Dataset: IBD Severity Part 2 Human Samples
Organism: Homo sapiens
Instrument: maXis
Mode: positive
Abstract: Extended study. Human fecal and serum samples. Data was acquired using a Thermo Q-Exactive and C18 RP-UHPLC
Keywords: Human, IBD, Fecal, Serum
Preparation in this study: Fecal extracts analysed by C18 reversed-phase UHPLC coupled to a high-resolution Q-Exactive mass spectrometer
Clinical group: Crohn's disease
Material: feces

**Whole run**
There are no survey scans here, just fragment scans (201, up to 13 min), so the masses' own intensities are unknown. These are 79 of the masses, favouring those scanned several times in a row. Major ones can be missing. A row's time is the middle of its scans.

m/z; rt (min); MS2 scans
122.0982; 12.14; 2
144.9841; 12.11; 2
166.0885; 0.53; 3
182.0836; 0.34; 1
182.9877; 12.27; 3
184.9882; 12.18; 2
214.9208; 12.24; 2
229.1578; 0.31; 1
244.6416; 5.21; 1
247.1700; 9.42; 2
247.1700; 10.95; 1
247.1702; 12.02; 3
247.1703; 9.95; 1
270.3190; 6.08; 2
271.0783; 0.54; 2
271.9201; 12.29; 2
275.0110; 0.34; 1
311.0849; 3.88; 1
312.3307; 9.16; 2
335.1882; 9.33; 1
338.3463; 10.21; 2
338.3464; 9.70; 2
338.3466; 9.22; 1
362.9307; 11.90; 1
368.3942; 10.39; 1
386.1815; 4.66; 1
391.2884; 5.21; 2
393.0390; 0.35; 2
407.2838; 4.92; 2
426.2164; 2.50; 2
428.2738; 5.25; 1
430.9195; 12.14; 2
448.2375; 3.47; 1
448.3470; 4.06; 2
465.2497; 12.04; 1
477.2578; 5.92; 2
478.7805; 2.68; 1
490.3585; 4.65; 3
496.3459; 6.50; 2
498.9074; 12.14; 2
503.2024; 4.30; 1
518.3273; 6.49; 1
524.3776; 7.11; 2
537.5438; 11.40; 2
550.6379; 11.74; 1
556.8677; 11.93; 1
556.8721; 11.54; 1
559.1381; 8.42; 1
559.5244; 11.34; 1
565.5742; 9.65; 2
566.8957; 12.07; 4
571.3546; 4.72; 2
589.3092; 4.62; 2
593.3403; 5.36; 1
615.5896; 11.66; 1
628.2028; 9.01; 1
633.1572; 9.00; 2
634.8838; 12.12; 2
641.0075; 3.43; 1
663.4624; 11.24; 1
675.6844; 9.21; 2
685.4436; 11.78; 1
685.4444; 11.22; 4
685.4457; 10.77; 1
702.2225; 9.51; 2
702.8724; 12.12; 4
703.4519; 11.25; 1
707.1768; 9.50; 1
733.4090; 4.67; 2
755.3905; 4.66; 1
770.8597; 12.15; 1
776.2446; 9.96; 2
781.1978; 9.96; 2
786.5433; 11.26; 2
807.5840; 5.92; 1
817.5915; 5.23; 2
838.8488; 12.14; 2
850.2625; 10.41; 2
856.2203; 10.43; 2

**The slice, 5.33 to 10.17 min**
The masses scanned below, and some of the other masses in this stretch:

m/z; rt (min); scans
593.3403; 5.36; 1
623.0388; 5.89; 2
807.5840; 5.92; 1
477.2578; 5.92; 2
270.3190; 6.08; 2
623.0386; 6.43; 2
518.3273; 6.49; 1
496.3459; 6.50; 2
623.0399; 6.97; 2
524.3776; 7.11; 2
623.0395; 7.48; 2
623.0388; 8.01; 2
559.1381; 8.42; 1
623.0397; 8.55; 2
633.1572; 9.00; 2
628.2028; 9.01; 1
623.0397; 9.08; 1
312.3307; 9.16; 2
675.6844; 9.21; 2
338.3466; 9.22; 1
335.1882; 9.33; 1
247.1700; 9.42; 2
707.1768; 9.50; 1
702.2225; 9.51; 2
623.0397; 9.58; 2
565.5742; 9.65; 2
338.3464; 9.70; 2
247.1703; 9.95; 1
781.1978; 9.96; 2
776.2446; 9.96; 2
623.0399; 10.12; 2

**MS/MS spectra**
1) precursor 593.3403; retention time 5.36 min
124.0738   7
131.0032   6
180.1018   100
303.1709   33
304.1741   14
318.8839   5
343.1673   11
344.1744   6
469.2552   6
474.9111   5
Ion formula probably C33H45N4O6+. A better scan would help confirm this.
Ranked candidates for C33H44N4O6 [M+H]+: Urobilinogen, CCC1=C(C)C(Cc2[nH]c(Cc3[nH]c(CC4NC(=O)C(C)=C4CC)c(C)c3CCC(=O)O)c(CCC(=O)O)c2C)NC1=O: 0.30; CCC1=C(C)C(Cc2[nH]c(Cc3[nH]c(CC4NC(=O)C(CC)=C4C)c(C)c3CCC(=O)O)c(CCC(=O)O)c2C)NC1=O: 0.03; none of these: 0.67
Peak assignments: 469.2552 = C28H37O6+; 344.1744 = C22H22N3O+; 180.1018 = C10H14NO2+

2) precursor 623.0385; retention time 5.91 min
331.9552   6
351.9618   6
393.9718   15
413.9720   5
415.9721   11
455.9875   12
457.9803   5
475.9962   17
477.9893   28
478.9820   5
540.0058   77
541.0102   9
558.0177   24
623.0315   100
Likely inorganic or metal-containing ion. A better scan would help confirm this.

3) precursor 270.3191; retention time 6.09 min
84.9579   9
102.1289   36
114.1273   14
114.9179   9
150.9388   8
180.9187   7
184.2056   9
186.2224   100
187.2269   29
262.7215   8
Ion formula probably C18H40N+. A better scan would help confirm this.
Peak assignments: 186.2224 = C12H28N+ (loss of C6H12); 184.2056 = C12H26N+ (loss of C6H14); 114.1273 = C7H16N+; 102.1289 = C6H16N+

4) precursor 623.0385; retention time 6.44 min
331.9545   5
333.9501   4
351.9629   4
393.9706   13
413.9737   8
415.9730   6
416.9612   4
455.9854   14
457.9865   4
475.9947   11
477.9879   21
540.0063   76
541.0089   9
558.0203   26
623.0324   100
Likely inorganic or metal-containing ion. A better scan would help confirm this.

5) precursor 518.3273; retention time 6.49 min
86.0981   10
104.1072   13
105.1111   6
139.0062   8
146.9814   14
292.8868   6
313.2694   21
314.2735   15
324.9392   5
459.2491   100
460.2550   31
Tentatively the lipid LPC 16:0 (C24H50NO7P, [M+Na]+). A better scan would help confirm this.
Peak assignments: 459.2491 = C21H41NaO7P+ (loss of C3H9N); 313.2694 = C19H37O3+; 146.9814 = C2H5NaO4P+; 104.1072 = C5H14NO+

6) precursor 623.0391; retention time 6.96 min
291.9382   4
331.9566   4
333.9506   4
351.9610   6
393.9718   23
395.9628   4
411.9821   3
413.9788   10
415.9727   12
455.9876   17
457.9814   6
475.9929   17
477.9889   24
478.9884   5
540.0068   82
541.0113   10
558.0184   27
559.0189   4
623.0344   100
Likely inorganic or metal-containing ion. A better scan would help confirm this.

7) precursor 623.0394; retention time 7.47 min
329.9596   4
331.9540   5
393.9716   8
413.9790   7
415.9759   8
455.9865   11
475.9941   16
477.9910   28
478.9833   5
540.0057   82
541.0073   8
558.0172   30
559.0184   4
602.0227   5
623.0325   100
Likely inorganic or metal-containing ion. A better scan would help confirm this.

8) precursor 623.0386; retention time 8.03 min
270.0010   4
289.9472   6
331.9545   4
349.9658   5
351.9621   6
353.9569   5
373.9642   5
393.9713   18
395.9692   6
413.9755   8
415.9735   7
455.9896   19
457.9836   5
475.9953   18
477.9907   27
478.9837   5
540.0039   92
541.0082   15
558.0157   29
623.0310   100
Likely inorganic or metal-containing ion. A better scan would help confirm this.

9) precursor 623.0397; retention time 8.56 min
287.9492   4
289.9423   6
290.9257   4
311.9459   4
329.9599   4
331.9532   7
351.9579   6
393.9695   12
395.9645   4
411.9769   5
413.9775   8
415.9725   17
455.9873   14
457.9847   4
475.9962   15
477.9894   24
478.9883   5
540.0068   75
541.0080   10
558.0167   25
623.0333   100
Likely inorganic or metal-containing ion. A better scan would help confirm this.

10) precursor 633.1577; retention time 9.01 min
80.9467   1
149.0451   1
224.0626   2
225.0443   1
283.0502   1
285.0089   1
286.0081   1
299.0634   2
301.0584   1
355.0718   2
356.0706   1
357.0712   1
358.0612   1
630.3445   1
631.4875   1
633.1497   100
Likely siloxane background ion. A better scan would help confirm this.

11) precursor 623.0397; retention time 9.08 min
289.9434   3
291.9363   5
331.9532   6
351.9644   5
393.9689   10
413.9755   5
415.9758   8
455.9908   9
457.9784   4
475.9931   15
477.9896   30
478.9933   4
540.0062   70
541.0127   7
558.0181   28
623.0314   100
Likely inorganic or metal-containing ion. A better scan would help confirm this.

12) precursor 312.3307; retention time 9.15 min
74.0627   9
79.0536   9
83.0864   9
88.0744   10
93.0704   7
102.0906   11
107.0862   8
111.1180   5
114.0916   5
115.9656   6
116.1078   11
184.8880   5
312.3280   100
Ion formula probably C20H42NO+.
Ranked candidates for C20H41NO [M+H]+: Icosanamide, CCCCCCCCCCCCCCCCCCCC(N)=O: 0.18; none of these: 0.82
Peak assignments: 312.3280 = precursor; 116.1078 = C6H14NO+; 114.0916 = C6H12NO+; 111.1180 = C8H15+; 107.0862 = C8H11+; 102.0906 = C5H12NO+; 93.0704 = C7H9+; 88.0744 = C4H10NO+; 83.0864 = C6H11+; 79.0536 = C6H7+

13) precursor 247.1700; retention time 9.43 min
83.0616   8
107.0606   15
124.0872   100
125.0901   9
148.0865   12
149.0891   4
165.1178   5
Ion formula probably C12H19N6+.
Peak assignments: 148.0865 = C8H10N3+ (loss of C4H9N3); 124.0872 = C6H10N3+; 107.0606 = C6H7N2+; 83.0616 = C4H7N2+

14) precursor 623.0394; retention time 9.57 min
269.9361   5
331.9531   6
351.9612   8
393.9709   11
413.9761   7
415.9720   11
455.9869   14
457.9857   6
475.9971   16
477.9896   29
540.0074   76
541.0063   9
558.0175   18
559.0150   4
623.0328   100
Likely inorganic or metal-containing ion. A better scan would help confirm this.

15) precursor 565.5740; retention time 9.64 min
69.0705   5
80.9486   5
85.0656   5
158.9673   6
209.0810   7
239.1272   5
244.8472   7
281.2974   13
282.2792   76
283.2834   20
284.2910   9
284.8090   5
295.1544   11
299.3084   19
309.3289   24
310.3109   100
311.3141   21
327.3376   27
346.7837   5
Likely N-[2-(hexadecanoylamino)ethyl]octadecanamide, CCCCCCCCCCCCCCCCCC(=O)NCCNC(=O)CCCCCCCCCCCCCCC or a close isomer (C36H72N2O2, [M+H]+).
Peak assignments: 327.3376 = C20H43N2O+; 310.3109 = C20H40NO+; 284.2910 = C18H38NO+; 282.2792 = C18H36NO+; 85.0656 = C5H9O+; 69.0705 = C5H9+

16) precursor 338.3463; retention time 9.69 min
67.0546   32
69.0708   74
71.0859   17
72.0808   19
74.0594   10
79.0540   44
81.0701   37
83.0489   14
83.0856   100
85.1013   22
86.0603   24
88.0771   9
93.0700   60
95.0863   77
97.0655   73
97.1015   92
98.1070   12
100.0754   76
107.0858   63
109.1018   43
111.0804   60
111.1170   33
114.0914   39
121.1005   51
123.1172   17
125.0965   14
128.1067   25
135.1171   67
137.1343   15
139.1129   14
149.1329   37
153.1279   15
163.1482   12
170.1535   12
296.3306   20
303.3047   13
Likely formula C22H43NO ([M+H]+, ion C22H44NO+). Likely class: Fatty Acyls.
Peak assignments: 303.3047 = C22H39+ (loss of H2O + NH3); 296.3306 = C20H42N+ (loss of C2H2O); 170.1535 = C10H20NO+; 163.1482 = C12H19+; 153.1279 = C10H17O+; 149.1329 = C11H17+; 135.1171 = C10H15+; 128.1067 = C7H14NO+; 125.0965 = C8H13O+; 123.1172 = C9H15+; 121.1005 = C9H13+; 114.0914 = C6H12NO+; 111.1170 = C8H15+; 111.0804 = C7H11O+; 109.1018 = C8H13+; 107.0858 = C8H11+; 100.0754 = C5H10NO+; 97.1015 = C7H13+; 97.0655 = C6H9O+; 95.0863 = C7H11+; 93.0700 = C7H9+; 88.0771 = C4H10NO+; 86.0603 = C4H8NO+; 85.1013 = C6H13+; 83.0856 = C6H11+; 83.0489 = C5H7O+; 81.0701 = C6H9+; 79.0540 = C6H7+; 74.0594 = C3H8NO+; 72.0808 = C4H10N+; 71.0859 = C5H11+; 69.0708 = C5H9+; 67.0546 = C5H7+

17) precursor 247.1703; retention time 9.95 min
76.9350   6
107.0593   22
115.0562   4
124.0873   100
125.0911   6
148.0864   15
Ion formula probably C12H19N6+.
Peak assignments: 148.0864 = C8H10N3+ (loss of C4H9N3); 124.0873 = C6H10N3+; 107.0593 = C6H7N2+

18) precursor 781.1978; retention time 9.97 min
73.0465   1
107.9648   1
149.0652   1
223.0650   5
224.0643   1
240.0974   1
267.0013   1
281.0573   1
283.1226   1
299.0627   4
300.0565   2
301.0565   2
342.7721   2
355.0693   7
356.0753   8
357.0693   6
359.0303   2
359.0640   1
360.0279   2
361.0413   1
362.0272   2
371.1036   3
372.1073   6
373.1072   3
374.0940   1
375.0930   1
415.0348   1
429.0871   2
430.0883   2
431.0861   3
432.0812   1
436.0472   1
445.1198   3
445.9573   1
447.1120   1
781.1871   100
Likely siloxane background ion. A better scan would help confirm this.

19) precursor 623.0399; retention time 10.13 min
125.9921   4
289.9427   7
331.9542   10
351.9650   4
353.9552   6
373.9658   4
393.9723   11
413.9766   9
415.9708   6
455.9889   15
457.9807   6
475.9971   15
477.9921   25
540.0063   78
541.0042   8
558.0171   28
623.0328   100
Likely inorganic or metal-containing ion. A better scan would help confirm this.

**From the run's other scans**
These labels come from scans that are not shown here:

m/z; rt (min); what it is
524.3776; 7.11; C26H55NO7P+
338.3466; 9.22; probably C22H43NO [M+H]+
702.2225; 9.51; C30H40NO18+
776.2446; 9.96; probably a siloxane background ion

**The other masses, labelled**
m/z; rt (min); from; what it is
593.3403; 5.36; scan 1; tentatively C33H45N4O6+
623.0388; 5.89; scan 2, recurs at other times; probably an inorganic or metal-containing ion (perhaps background, or a peak's tail)
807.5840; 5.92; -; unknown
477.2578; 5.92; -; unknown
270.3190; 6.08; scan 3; tentatively C18H40N+
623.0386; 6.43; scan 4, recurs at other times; probably an inorganic or metal-containing ion (perhaps background, or a peak's tail)
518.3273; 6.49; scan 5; tentatively LPC 16:0, C24H50NO7P [M+Na]+
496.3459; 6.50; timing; probably [M+H]+ of the molecule that gives 518.3273 (tentatively LPC 16:0)
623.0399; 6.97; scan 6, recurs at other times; probably an inorganic or metal-containing ion (perhaps background, or a peak's tail)
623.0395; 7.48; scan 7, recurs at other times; probably an inorganic or metal-containing ion (perhaps background, or a peak's tail)
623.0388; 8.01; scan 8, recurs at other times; probably an inorganic or metal-containing ion (perhaps background, or a peak's tail)
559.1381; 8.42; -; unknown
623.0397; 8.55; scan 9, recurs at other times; probably an inorganic or metal-containing ion (perhaps background, or a peak's tail)
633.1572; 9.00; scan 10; probably a siloxane background ion
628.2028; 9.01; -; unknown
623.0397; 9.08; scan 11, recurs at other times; probably an inorganic or metal-containing ion (perhaps background, or a peak's tail)
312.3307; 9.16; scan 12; tentatively C20H42NO+
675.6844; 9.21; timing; probably [2M+H]+ of the molecule that gives 338.3466 (C22H43NO)
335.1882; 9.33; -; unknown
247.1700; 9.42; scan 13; tentatively C12H19N6+
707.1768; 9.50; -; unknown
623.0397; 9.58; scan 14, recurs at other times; probably an inorganic or metal-containing ion (perhaps background, or a peak's tail)
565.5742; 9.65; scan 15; likely N-[2-(hexadecanoylamino)ethyl]octadecanamide or an isomer, C36H72N2O2 [M+H]+, usually a lab contaminant
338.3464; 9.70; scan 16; probably C22H43NO [M+H]+
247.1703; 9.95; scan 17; tentatively C12H19N6+
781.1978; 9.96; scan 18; probably a siloxane background ion
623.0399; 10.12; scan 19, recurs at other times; probably an inorganic or metal-containing ion (perhaps background, or a peak's tail)

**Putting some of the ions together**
- At 6.49 min, 2 masses probably come from one molecule, tentatively LPC 16:0 (C24H50NO7P): 518.3273 [M+Na]+ and 496.3459 [M+H]+.
- At 9.22 min, 2 masses probably come from one molecule, C22H43NO: 338.3466 [M+H]+ and 675.6844 [2M+H]+.